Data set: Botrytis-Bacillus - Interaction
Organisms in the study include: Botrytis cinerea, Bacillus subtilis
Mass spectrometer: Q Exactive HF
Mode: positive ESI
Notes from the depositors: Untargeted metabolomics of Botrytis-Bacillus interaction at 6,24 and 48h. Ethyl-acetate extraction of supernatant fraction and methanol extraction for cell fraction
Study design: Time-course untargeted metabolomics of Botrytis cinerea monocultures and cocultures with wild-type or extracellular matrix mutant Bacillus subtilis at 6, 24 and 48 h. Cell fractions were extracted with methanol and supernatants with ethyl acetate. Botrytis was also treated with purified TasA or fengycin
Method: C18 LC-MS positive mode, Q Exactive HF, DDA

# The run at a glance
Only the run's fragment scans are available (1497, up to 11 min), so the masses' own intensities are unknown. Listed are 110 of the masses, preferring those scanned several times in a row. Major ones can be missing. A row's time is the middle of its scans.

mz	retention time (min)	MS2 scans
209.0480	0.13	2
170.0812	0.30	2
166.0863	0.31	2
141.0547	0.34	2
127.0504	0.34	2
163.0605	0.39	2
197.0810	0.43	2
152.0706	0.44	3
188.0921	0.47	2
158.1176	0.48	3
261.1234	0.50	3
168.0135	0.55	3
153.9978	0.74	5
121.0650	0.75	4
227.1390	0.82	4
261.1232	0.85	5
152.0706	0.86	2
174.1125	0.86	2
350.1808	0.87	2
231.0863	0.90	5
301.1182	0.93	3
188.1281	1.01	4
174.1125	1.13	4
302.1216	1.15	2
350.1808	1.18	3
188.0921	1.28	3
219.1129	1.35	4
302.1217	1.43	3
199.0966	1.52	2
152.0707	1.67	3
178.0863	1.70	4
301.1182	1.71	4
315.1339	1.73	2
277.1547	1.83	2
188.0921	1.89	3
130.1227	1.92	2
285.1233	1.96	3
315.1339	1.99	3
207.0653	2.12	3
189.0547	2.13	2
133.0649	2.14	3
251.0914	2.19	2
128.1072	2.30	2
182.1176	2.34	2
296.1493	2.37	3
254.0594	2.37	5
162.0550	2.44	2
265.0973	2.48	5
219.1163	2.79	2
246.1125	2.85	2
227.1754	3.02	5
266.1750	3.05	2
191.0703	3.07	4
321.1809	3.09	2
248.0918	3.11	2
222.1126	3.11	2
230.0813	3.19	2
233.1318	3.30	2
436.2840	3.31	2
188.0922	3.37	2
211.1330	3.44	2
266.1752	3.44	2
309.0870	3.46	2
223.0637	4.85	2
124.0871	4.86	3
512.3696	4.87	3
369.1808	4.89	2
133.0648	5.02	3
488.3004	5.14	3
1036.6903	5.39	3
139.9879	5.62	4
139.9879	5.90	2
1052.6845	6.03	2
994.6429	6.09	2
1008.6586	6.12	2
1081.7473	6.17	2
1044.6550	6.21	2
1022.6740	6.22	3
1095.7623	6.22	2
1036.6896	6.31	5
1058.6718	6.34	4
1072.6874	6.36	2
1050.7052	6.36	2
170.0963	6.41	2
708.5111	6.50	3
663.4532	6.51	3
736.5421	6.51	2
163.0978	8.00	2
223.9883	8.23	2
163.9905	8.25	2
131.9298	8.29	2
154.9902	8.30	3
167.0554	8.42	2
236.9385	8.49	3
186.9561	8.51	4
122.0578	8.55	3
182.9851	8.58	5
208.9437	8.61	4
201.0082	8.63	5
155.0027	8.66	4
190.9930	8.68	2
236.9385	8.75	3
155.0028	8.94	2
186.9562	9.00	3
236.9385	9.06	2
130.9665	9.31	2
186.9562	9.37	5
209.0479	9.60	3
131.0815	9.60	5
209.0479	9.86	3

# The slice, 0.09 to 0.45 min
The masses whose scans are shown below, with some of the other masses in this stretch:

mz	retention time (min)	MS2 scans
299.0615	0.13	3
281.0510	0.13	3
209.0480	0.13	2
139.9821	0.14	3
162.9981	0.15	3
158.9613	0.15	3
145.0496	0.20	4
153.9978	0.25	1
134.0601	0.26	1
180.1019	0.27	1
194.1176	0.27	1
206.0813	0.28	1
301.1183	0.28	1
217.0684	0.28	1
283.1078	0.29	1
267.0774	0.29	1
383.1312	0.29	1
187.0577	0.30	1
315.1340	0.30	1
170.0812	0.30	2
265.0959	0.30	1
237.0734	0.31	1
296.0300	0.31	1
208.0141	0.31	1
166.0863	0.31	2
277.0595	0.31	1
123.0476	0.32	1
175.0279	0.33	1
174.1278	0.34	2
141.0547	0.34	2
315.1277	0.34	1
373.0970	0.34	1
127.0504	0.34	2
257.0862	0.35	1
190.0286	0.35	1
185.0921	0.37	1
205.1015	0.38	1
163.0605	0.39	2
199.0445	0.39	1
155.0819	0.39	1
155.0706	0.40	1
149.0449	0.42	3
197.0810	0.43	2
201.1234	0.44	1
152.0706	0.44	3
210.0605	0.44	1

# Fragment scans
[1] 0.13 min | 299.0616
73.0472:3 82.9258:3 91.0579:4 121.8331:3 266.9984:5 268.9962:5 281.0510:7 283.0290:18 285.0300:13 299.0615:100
Reads as metal adduct ion. Confidence 0.52.

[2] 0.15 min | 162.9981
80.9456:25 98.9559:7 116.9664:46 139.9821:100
Reads as inorganic or metal-containing ion. Confidence 0.80.

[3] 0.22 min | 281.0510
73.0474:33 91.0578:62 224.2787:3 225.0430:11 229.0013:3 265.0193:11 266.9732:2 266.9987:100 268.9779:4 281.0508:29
Reads as siloxane background ion. Confidence 0.95.

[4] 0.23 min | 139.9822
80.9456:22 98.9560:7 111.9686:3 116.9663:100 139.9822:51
Reads as inorganic or metal-containing ion. Confidence 0.80.

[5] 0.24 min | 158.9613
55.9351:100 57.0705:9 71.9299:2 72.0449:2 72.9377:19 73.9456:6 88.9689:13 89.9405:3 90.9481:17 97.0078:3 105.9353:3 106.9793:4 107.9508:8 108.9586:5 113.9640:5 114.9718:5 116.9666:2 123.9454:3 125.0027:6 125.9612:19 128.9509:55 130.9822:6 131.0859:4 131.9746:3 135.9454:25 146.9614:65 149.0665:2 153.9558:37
Reads as salt cluster ion. Confidence 0.80.

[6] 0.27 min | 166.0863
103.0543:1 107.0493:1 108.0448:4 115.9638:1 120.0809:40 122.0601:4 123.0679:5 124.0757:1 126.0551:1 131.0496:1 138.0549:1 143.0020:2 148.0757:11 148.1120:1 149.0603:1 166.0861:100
Likely Phenylalanine, NC(Cc1ccccc1)C(=O)O (C9H11NO2, [M+H]+). Confidence 0.74.
Candidates for C9H11NO2 [M+H]+, with the chance of each: Phenylalanine, NC(Cc1ccccc1)C(=O)O (0.74); not listed (0.26)
Assigned peaks: 166.0861 C9H12NO2+ (precursor); 148.0757 C9H10NO+ loss of H2O; 123.0679 C7H9NO+•; 122.0601 C7H8NO+ loss of C2H4O; 120.0809 C8H10N+ phenylalanine immonium; 108.0448 C6H6NO+ loss of C3H6O

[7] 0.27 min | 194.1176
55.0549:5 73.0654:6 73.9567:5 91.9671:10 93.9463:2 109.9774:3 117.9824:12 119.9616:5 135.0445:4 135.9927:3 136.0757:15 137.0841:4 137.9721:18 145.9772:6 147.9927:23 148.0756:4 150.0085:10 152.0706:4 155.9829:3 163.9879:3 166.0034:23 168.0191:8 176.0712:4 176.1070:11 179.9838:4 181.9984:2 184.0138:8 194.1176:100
Tentative composition C11H16NO2+.

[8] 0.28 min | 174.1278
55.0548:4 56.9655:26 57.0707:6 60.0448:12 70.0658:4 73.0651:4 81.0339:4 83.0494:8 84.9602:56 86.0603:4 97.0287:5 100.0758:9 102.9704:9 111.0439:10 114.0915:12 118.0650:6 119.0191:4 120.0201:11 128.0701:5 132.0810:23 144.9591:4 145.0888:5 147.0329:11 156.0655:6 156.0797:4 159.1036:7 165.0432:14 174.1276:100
Tentative composition C12H16N+.

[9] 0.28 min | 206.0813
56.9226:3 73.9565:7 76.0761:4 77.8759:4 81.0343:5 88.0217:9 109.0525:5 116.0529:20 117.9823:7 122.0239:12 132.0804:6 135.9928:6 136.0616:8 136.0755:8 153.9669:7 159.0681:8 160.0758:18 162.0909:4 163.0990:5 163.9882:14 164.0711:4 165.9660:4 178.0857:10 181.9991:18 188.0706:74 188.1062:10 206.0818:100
C11H12NO3+; most likely C11H11NO3 as [M+H]+. No structure assigned. Confidence 0.75.
Assigned peaks: 206.0818 C11H12NO3+ (precursor); 188.0706 C11H10NO2+ loss of H2O; 178.0857 C10H12NO2+ loss of CO; 164.0711 C9H10NO2+ loss of C2H2O; 162.0909 C10H12NO+ loss of CO2; 160.0758 C10H10NO+ loss of CH2O2; 159.0681 C10H9NO+•; 136.0755 C8H10NO+ loss of C3H2O2; 132.0804 C9H10N+ loss of C2H2O3; 122.0239 C6H4NO2+ loss of C5H8O; 81.0343 C5H5O+

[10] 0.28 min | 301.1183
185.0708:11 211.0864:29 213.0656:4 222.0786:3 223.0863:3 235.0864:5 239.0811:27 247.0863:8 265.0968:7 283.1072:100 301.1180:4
Tentatively 3,4,5-trihydroxy-1-(9H-pyrido[3,4-b]indol-1-yl)pentan-1-one, O=C(CC(O)C(O)CO)c1nccc2c1[nH]c1ccccc12 (C16H16N2O4, [M+H]+). Confidence 0.64. Likely class: Harmala alkaloids.
Candidates for C16H16N2O4 [M+H]+, with the chance of each: 3,4,5-trihydroxy-1-(9H-pyrido[3,4-b]indol-1-yl)pentan-1-one, O=C(CC(O)C(O)CO)c1nccc2c1[nH]c1ccccc12 (0.64); 3,4,5-trihydroxy-2-(9H-pyrido[3,4-b]indol-1-yl)pentanal, O=CC(c1nccc2c1[nH]c1ccccc12)C(O)C(O)CO (0.03); not listed (0.33)
Assigned peaks: 301.1180 C16H17N2O4+ (precursor); 283.1072 C16H15N2O3+ loss of H2O; 265.0968 C16H13N2O2+ loss of 2 H2O; 247.0863 C16H11N2O+ loss of 3 H2O; 239.0811 C14H11N2O2+ loss of C2H6O2; 235.0864 C15H11N2O+; 213.0656 C12H9N2O2+ loss of C4H8O2; 211.0864 C13H11N2O+ loss of C3H6O3; 185.0708 C11H9N2O+

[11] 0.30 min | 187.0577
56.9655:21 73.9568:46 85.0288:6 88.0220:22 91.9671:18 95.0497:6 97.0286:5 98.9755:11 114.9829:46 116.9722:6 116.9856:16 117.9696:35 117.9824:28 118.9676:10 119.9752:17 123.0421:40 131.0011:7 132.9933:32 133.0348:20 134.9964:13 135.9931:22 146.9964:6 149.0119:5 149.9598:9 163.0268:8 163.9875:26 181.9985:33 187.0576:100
Precursor loses CH2O2 + H2O to 123.0421. No formula scored well. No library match.

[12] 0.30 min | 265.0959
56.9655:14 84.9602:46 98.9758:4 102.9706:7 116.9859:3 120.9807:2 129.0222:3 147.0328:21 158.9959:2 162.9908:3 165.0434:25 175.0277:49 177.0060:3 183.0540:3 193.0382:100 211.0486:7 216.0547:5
Reads as calcium adduct ion (CaC9H21O6+). Confidence 0.94.

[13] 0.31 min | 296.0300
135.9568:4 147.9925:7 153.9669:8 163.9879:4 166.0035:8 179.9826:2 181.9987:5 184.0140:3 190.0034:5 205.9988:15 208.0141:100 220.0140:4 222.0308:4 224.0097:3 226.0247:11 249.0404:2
Candidate ion formulas, none certain: C7H16KNO7P+ 0.12. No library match.

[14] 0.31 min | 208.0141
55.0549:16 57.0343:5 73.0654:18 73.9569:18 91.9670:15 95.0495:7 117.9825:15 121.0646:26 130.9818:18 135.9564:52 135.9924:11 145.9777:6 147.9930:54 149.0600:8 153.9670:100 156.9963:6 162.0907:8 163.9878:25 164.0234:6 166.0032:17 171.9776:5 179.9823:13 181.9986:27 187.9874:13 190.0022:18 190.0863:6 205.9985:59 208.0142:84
Precursor loses C2H4 to 179.9823, C2H2O to 166.0032, C2H4O2 to 147.9930. No formula scored well. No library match.

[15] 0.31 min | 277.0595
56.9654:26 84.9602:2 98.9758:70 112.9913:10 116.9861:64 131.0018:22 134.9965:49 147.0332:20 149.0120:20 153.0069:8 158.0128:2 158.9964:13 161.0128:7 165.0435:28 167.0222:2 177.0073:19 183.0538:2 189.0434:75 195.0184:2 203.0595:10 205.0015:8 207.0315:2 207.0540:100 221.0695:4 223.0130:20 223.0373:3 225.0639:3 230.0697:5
Reads as calcium adduct ion (CaC9H17O7+). Confidence 0.93.

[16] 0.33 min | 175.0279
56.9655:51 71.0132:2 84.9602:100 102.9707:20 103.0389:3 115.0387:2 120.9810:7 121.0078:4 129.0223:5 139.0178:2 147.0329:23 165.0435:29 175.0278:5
Reads as calcium adduct ion (CaC5H11O4+). Confidence 0.69.

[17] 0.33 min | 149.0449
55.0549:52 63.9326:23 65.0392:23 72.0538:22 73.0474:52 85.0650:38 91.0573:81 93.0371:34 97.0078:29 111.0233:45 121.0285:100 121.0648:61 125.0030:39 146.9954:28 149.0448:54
No formula scored well. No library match.

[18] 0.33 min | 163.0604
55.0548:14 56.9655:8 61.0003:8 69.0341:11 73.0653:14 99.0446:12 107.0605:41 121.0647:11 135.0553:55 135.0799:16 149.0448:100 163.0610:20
Reads as siloxane background ion. This scan alone may not settle the call. Confidence 0.93.

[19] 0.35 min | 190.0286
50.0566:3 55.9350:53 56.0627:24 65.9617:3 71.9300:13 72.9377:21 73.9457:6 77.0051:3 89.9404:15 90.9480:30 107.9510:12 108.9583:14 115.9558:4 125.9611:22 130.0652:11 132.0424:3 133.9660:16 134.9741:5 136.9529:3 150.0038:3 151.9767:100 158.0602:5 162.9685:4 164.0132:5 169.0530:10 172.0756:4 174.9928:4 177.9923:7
Reads as inorganic or metal-containing ion. Confidence 0.80.

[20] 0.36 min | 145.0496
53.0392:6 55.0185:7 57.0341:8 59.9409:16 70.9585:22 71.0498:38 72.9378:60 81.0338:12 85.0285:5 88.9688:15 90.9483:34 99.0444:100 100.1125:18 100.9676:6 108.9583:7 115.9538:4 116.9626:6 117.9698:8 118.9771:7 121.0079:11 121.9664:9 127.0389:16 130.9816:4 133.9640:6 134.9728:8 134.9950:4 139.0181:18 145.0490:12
Composition C6H9O4+; not identified further. May be an in-source fragment. Some main peaks are unassigned, so the spectrum may be mixed.

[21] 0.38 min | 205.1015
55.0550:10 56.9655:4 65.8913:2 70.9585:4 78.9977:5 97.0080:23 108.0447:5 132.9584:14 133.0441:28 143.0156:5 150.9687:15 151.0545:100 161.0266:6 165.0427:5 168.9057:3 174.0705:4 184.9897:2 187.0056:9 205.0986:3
Candidate ion formulas, none certain: C16H13+ 0.17. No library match.

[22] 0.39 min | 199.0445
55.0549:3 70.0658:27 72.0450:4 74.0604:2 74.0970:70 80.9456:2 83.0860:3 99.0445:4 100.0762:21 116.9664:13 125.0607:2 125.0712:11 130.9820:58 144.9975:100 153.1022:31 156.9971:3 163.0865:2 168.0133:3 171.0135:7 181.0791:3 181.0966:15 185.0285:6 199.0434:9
Precursor loses C5H8 to 130.9820. No formula scored well. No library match.

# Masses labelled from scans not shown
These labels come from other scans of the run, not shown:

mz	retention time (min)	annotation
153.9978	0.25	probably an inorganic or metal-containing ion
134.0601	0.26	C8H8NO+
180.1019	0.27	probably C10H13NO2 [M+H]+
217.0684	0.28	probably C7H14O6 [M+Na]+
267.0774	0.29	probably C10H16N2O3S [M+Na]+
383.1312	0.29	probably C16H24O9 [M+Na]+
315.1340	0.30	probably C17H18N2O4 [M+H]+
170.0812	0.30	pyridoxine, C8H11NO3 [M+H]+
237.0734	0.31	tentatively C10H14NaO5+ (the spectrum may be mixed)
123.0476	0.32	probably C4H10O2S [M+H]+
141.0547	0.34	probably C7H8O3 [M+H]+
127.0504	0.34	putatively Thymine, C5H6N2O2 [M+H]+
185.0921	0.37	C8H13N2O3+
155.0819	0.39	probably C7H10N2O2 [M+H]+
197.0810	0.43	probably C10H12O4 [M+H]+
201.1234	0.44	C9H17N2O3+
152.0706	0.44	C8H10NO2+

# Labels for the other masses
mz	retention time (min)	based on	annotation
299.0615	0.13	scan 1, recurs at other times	probably a metal adduct ion (perhaps background, or a peak's tail)
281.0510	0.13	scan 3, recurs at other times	probably a siloxane background ion (perhaps background, or a peak's tail)
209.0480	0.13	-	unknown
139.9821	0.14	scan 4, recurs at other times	probably an inorganic or metal-containing ion (perhaps background, or a peak's tail)
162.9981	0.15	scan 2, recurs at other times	probably an inorganic or metal-containing ion (perhaps background, or a peak's tail)
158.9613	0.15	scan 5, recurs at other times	probably a salt cluster ion (perhaps background, or a peak's tail)
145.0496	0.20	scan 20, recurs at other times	probably C6H9O4+ (the spectrum may be mixed) (perhaps background, or a peak's tail)
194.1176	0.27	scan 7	tentatively C11H16NO2+
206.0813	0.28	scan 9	probably C11H11NO3 [M+H]+
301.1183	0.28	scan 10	tentatively 3,4,5-trihydroxy-1-(9H-pyrido[3,4-b]indol-1-yl)pentan-1-one, C16H16N2O4 [M+H]+
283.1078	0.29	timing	probably [M+H-H2O]+ of the molecule that gives 301.1183 (C16H16N2O4)
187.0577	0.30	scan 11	unknown
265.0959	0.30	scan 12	probably a calcium adduct ion
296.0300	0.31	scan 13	unknown
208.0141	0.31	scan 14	unknown
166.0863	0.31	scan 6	likely Phenylalanine, C9H11NO2 [M+H]+
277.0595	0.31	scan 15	probably a calcium adduct ion
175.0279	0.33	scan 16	probably a calcium adduct ion
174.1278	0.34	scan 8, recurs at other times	tentatively C12H16N+ (perhaps background, or a peak's tail)
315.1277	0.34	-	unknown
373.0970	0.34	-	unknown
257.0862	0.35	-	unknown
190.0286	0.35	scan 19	probably an inorganic or metal-containing ion
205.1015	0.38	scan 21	unknown
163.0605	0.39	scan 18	probably a siloxane background ion
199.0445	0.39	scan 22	unknown
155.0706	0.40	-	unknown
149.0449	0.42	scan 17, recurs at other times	unknown (perhaps background, or a peak's tail)
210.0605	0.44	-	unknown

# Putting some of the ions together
- At 0.28 min, 2 masses probably come from one molecule, tentatively 3,4,5-trihydroxy-1-(9H-pyrido[3,4-b]indol-1-yl)pentan-1-one (C16H16N2O4): 301.1183 [M+H]+ and 283.1078 [M+H-H2O]+.